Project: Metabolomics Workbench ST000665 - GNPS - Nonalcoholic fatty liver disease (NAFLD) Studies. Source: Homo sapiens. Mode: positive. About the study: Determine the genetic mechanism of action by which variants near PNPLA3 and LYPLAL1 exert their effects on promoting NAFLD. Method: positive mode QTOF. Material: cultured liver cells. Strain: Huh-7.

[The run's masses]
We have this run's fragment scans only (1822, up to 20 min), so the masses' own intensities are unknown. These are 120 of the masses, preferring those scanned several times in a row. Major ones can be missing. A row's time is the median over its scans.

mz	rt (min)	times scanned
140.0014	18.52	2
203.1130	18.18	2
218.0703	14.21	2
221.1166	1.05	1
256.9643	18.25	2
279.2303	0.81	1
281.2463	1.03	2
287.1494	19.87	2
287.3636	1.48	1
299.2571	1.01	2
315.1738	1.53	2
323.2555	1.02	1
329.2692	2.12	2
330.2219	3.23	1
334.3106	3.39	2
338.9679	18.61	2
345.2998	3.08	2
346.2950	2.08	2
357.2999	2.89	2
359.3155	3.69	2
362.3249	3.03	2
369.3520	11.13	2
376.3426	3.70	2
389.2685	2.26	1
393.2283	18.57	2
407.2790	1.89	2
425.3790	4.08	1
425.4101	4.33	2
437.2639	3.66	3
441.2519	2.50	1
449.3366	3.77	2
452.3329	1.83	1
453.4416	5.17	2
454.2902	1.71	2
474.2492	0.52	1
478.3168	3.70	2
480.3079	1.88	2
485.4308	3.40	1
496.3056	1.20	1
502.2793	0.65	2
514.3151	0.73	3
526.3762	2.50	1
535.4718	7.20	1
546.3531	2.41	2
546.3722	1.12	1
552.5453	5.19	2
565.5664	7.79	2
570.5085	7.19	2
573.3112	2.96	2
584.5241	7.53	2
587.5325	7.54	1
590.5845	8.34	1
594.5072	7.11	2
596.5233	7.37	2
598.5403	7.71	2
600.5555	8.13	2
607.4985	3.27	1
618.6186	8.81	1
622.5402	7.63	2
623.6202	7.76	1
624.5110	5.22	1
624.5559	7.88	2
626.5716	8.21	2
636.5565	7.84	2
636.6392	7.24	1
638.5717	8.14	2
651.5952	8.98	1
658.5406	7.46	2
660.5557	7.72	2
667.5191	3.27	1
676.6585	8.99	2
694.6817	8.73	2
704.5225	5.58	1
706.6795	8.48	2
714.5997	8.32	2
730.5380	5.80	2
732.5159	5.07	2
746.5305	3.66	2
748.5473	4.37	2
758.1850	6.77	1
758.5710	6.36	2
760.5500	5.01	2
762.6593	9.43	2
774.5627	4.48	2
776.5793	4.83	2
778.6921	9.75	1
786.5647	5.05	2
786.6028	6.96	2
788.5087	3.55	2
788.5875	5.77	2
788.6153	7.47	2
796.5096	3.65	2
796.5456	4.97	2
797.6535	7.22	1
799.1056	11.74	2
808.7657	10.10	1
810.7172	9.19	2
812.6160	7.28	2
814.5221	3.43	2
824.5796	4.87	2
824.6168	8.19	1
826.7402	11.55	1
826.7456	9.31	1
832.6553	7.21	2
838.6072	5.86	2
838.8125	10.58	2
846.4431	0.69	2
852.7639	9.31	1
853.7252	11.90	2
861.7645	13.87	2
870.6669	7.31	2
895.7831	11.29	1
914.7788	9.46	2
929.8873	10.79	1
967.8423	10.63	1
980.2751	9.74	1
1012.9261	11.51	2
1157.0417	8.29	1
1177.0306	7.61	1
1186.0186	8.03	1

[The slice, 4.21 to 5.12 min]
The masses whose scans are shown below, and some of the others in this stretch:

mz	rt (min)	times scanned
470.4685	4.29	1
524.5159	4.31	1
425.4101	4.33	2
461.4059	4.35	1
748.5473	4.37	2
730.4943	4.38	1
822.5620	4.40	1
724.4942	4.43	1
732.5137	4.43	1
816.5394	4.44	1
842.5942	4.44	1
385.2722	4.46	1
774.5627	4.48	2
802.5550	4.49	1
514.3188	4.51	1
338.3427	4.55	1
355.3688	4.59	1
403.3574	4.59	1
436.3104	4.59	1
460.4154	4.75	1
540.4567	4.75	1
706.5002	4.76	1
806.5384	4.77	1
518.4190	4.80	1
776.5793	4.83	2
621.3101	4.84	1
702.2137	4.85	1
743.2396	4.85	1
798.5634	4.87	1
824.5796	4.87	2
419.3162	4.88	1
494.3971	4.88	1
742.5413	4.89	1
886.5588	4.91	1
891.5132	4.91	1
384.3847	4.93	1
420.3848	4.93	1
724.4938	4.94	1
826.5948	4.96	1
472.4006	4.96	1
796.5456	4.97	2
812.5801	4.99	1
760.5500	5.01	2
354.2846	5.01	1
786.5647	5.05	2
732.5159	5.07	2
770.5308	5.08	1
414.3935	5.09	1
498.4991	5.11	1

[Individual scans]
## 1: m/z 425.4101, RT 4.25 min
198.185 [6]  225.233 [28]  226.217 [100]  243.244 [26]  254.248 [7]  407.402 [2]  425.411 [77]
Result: Ion formula C26H53N2O2+; adduct and structure open. Confidence 1.00. Class: Fatty Acyls.
Annotated peaks:
  m/z 425.411 precursor
  m/z 254.248 C16H32NO+
  m/z 243.244 C14H31N2O+
  m/z 226.217 C14H28NO+
  m/z 225.233 C14H29N2+
  m/z 198.185 C12H24NO+

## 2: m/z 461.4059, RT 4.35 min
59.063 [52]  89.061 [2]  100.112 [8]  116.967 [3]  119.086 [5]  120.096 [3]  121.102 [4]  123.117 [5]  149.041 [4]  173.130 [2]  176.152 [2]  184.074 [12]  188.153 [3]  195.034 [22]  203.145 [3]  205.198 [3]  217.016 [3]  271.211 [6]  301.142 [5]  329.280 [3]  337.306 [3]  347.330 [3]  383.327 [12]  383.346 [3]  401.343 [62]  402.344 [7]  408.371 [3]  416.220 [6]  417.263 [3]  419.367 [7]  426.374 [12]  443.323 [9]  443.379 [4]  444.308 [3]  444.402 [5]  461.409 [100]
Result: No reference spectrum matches. No confident formula. Small ions: 123.117 C9H15+, 121.102 C9H13+, 119.086 C9H11+, 100.112 C6H14N+.

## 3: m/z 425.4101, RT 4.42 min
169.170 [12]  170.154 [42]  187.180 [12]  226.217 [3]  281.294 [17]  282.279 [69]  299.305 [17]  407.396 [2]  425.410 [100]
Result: C26H53N2O2+; most likely C26H52N2O2 as [M+H]+. No structure assigned. Confidence 0.99.
Annotated peaks:
  m/z 425.410 precursor
  m/z 299.305 C18H39N2O+
  m/z 282.279 C18H36NO+
  m/z 281.294 C18H37N2+
  m/z 226.217 C14H28NO+
  m/z 187.180 C10H23N2O+
  m/z 170.154 C10H20NO+
  m/z 169.170 C10H21N2+
Candidates for C26H52N2O2 [M+H]+, with the chance of each:
  CCCCCCCCCCCCCCCC(=O)NCCNC(=O)CCCCCCC (in silico): 0.20
  other: 0.80

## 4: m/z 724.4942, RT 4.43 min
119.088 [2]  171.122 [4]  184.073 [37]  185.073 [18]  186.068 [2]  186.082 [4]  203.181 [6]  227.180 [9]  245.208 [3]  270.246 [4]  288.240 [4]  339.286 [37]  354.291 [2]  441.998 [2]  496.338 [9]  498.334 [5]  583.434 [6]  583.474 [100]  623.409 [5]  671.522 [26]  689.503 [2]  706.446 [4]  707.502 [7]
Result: Ion formula probably C40H71NO8P+. Confidence 0.80. Class: Glycerophospholipids.
Annotated peaks:
  m/z 623.409 C35H60O7P+
  m/z 583.474 C38H63O4+
  m/z 498.334 C27H49NO5P+
  m/z 496.338 C24H51NO7P+
  m/z 227.180 C17H23+
  m/z 203.181 C15H23+
  m/z 184.073 C5H15NO4P+

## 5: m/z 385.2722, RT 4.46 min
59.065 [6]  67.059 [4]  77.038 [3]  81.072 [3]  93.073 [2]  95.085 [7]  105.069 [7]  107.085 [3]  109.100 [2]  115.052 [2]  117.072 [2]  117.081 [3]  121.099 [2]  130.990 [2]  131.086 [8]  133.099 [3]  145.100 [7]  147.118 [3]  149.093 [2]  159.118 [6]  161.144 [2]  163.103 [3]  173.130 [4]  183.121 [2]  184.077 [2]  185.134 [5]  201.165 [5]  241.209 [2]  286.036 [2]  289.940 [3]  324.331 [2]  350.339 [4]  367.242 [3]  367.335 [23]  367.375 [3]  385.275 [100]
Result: Ion formula probably C23H38NaO3+. The call may need more than this one scan. Confidence 0.54.
Annotated peaks:
  m/z 385.275 precursor
  m/z 201.165 C15H21+
  m/z 185.134 C14H17+
  m/z 159.118 C12H15+
  m/z 149.093 C8H14NaO+
  m/z 147.118 C11H15+
  m/z 145.100 C11H13+
  m/z 131.086 C10H11+
  m/z 107.085 C8H11+
  m/z 105.069 C8H9+
  m/z 95.085 C7H11+
  m/z 77.038 C6H5+

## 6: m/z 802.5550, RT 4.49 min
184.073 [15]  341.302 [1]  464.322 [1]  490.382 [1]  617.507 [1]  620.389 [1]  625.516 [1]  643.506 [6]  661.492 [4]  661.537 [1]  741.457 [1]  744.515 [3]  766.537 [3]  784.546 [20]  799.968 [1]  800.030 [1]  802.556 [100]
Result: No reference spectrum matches. No confident formula. Neutral losses: H2O to 784.546, 2 H2O to 766.537.

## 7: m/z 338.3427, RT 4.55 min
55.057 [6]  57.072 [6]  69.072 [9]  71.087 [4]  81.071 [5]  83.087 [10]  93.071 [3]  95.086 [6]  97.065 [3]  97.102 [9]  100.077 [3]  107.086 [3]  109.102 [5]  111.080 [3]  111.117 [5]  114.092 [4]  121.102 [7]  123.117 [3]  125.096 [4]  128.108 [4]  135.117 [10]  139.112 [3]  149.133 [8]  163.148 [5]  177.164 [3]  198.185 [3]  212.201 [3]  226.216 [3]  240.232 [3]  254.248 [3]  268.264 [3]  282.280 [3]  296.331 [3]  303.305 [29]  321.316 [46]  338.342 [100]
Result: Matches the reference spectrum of FA 22:1 amide: C22H43NO, ion [M+H]+. (fatty acid amide).
Annotated peaks:
  m/z 338.342 precursor
  m/z 321.316 C22H41O+ (NH3 lost)
  m/z 303.305 C22H39+ (H2O + NH3 lost)
  m/z 268.264 C17H34NO+ (C5H10 lost)
  m/z 254.248 C16H32NO+ (C6H12 lost)
  m/z 240.232 C15H30NO+ (C7H14 lost)
  m/z 226.216 C14H28NO+
  m/z 212.201 C13H26NO+
  m/z 198.185 C12H24NO+
  m/z 177.164 C13H21+
  m/z 163.148 C12H19+
  m/z 149.133 C11H17+
  m/z 139.112 C9H15O+
  m/z 135.117 C10H15+
  m/z 128.108 C7H14NO+
  m/z 125.096 C8H13O+
  m/z 123.117 C9H15+
  m/z 121.102 C9H13+
  m/z 114.092 C6H12NO+
  m/z 111.117 C8H15+
  m/z 111.080 C7H11O+
  m/z 109.102 C8H13+
  m/z 107.086 C8H11+
  m/z 100.077 C5H10NO+
  m/z 97.102 C7H13+
  m/z 97.065 C6H9O+
  m/z 95.086 C7H11+
  m/z 93.071 C7H9+
  m/z 83.087 C6H11+
  m/z 81.071 C6H9+

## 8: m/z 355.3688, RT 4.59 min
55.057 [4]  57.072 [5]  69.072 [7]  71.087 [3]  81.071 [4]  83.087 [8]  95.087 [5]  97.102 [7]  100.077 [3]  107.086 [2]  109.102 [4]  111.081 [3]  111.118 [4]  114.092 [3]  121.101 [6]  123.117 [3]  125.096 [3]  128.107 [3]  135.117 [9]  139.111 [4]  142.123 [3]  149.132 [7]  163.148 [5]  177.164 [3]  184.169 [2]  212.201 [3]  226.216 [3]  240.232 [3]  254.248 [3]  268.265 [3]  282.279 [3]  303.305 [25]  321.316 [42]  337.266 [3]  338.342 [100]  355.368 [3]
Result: Elutes with scan 7, and together they fit one molecule, C22H43NO, as [M+H]+ there and [M+NH4]+ here. So this ion is probably C22H47N2O+.
Annotated peaks:
  m/z 355.368 precursor
  m/z 338.342 C22H44NO+ (NH3 lost)
  m/z 163.148 C12H19+
  m/z 149.132 C11H17+
  m/z 135.117 C10H15+
  m/z 121.101 C9H13+
  m/z 97.102 C7H13+
  m/z 95.087 C7H11+

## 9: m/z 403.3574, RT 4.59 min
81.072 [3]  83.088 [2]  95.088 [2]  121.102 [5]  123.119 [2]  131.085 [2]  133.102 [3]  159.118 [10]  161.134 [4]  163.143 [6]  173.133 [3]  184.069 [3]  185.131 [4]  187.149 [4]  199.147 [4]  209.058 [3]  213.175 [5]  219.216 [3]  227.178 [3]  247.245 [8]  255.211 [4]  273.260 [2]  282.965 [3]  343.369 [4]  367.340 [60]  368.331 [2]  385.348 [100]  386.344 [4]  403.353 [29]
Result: C27H47O2+; most likely C27H46O2 as [M+H]+. No structure assigned. Confidence 0.85. Class: Steroids and steroid derivatives. A better scan would help confirm this.
Annotated peaks:
  m/z 385.348 C27H45O+ (H2O lost)
  m/z 187.149 C14H19+
  m/z 159.118 C12H15+
  m/z 121.102 C9H13+
Candidates for C27H46O2 [M+H]+, with the chance of each:
  20S-Hydroxycholesterol, CC(C)CCCC(C)(O)C1CCC2C3CC=C4CC(O)CCC4(C)C3CCC21C: 0.23
  5Alpha-Cholestan-3Beta-Ol-6-One, CC(C)CCCC(C)C1CCC2C3CC(=O)C4CC(O)CCC4(C)C3CCC12C: 0.12
  CC(C)CCCC(C)C1CCC2C3CC4OC45CC(O)CCC5(C)C3CCC12C: 0.10
  5alpha-cholestan-7-oxo-3beta-ol, CC(C)CCCC(C)C1CCC2C3C(=O)CC4CC(O)CCC4(C)C3CCC12C: 0.06
  other: 0.49

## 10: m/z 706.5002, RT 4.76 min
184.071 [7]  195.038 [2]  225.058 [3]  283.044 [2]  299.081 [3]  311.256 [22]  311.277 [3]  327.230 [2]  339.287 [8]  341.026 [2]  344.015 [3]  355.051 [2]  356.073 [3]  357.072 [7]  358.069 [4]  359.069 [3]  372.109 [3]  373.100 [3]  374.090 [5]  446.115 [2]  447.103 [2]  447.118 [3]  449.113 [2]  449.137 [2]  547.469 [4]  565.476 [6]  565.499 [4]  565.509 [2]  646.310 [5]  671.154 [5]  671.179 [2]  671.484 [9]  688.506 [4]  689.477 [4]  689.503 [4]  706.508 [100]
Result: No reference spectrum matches. Formula candidates: C39H68N3O8+, score 0.22. Neutral losses: NH3 to 689.477.

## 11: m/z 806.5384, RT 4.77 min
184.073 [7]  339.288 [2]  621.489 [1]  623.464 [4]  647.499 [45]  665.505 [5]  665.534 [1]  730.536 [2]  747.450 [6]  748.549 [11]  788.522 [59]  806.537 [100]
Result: Ion formula probably C45H77NO9P+. Confidence 0.82.
Annotated peaks:
  m/z 806.537 precursor
  m/z 788.522 C45H75NO8P+ (H2O lost)
  m/z 665.505 C43H70O3P+
  m/z 184.073 C5H15NO4P+

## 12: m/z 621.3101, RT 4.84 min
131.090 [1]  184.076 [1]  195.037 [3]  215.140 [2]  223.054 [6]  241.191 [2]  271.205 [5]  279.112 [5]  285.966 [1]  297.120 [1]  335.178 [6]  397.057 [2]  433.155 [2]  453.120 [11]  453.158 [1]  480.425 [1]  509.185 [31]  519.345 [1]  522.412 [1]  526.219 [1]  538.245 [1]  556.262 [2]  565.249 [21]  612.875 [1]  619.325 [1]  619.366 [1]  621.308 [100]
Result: C33H51O7P2+; most likely C33H50O7P2 as [M+H]+. No structure assigned. Confidence 0.92. Class: Benzene and substituted derivatives.
Annotated peaks:
  m/z 621.308 precursor
  m/z 565.249 C29H43O7P2+ (C4H8 lost)
  m/z 509.185 C25H35O7P2+
  m/z 433.155 C19H31O7P2+
  m/z 279.112 C8H25O6P2+
  m/z 271.205 C19H27O+

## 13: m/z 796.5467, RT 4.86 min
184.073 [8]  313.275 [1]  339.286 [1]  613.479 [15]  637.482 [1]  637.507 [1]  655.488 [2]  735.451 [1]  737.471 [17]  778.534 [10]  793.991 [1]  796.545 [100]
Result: A weak lead: PC 34:2;O, C42H80NO9P, [M+Na]+. Another ion of the same compound would help confirm this. Confidence 0.67.
Annotated peaks:
  m/z 796.545 precursor
  m/z 778.534 C42H78NNaO8P+ (H2O lost)
  m/z 737.471 C39H71NaO9P+ (C3H9N lost)

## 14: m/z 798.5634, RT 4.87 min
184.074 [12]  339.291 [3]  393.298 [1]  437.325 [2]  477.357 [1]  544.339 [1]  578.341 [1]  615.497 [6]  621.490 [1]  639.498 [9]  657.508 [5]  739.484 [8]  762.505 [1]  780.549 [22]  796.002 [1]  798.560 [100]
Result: Ion formula probably C42H82NNaO9P+. Another ion of the same compound would help confirm this. Confidence 0.84.
Annotated peaks:
  m/z 798.560 precursor
  m/z 780.549 C42H80NNaO8P+ (H2O lost)
  m/z 339.291 C21H39O3+

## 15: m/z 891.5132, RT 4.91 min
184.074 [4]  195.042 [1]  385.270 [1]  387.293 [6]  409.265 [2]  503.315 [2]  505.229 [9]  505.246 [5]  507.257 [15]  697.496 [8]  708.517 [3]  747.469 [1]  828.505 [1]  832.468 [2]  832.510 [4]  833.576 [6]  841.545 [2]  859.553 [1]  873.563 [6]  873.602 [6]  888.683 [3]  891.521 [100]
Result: Ion formula probably C50H77NaO10P+.

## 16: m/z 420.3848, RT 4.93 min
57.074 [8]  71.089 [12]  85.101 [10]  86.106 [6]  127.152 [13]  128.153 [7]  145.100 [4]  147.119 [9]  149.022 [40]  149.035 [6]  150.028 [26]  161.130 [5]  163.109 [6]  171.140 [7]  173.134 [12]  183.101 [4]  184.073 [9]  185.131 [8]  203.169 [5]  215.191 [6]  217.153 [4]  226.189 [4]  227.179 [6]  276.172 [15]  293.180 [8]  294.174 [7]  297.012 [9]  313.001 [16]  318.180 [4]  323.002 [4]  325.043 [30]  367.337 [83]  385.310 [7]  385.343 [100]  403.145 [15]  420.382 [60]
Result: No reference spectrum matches. No confident formula. Small ions: 173.134 C13H17+, 85.101 C6H13+.

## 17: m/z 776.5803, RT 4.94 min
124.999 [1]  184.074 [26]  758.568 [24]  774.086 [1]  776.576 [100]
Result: Ion formula probably C42H83NO9P+. Confidence 0.90. Class: Glycerophospholipids.
Annotated peaks:
  m/z 776.576 precursor
  m/z 758.568 C42H81NO8P+ (H2O lost)
  m/z 184.074 C5H15NO4P+

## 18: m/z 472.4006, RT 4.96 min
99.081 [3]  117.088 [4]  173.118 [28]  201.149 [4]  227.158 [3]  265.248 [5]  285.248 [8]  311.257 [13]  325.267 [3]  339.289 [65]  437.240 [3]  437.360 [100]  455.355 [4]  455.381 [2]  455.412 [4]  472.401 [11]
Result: diacylglycerol; DG 6:0_18:1; C27H50O5; [M+NH4]+.
Annotated peaks:
  m/z 472.401 precursor
  m/z 339.289 C21H39O3+
  m/z 311.257 C19H35O3+
  m/z 173.118 C9H17O3+

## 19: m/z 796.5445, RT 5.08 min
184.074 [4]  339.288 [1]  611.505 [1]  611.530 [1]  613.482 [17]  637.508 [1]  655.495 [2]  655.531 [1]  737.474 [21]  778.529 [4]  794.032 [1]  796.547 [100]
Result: Ion formula C42H80NNaO9P+; adduct and structure open. Confidence 0.96. Class: Glycerophospholipids.
Annotated peaks:
  m/z 796.547 precursor
  m/z 737.474 C39H71NaO9P+ (C3H9N lost)

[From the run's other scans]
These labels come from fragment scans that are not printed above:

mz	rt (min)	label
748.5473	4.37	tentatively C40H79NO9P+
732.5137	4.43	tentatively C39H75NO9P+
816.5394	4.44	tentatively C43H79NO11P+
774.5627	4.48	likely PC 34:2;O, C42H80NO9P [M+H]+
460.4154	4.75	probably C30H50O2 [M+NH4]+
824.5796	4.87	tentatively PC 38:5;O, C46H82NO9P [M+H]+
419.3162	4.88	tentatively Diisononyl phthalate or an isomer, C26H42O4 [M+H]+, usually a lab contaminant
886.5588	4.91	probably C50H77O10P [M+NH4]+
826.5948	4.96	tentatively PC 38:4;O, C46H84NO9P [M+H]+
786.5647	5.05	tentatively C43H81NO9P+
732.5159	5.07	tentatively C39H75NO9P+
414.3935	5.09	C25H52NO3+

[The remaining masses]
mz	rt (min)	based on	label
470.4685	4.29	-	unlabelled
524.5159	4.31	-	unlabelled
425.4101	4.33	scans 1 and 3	probably C26H52N2O2 [M+H]+
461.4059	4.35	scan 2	unlabelled
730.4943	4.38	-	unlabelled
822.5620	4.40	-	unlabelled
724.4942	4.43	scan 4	tentatively C40H71NO8P+
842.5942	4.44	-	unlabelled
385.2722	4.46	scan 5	tentatively C23H38NaO3+
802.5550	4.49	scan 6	unlabelled
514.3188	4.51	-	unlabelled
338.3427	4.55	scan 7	putatively FA 22:1 amide, C22H43NO [M+H]+, usually a lab contaminant
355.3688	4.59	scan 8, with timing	probably [M+NH4]+ of the molecule that gives 338.3427 (putatively FA 22:1 amide), usually a lab contaminant
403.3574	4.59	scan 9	probably C27H46O2 [M+H]+
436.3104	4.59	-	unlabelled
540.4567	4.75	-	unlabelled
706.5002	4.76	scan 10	unlabelled
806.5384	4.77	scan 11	tentatively C45H77NO9P+
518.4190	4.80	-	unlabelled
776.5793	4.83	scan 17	tentatively C42H83NO9P+
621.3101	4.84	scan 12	probably C33H50O7P2 [M+H]+
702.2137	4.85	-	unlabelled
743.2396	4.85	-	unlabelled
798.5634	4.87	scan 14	tentatively C42H82NNaO9P+
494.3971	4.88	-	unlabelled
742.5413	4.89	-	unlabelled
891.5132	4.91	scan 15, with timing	probably [M+Na]+ of the molecule that gives 886.5588 (C50H77O10P)
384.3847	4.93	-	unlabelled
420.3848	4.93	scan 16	unlabelled
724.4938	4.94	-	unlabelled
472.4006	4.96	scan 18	DG 6:0_18:1, C27H50O5 [M+NH4]+
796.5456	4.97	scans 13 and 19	tentatively PC 34:2;O, C42H80NO9P [M+Na]+
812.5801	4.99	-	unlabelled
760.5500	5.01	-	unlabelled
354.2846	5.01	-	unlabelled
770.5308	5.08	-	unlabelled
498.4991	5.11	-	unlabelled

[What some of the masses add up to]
- At 4.55 min, 2 masses probably come from one molecule, putatively FA 22:1 amide (C22H43NO), usually a lab contaminant: 338.3427 [M+H]+ and 355.3688 [M+NH4]+.
- At 4.91 min, 2 masses probably come from one molecule, C50H77O10P: 886.5588 [M+NH4]+ and 891.5132 [M+Na]+.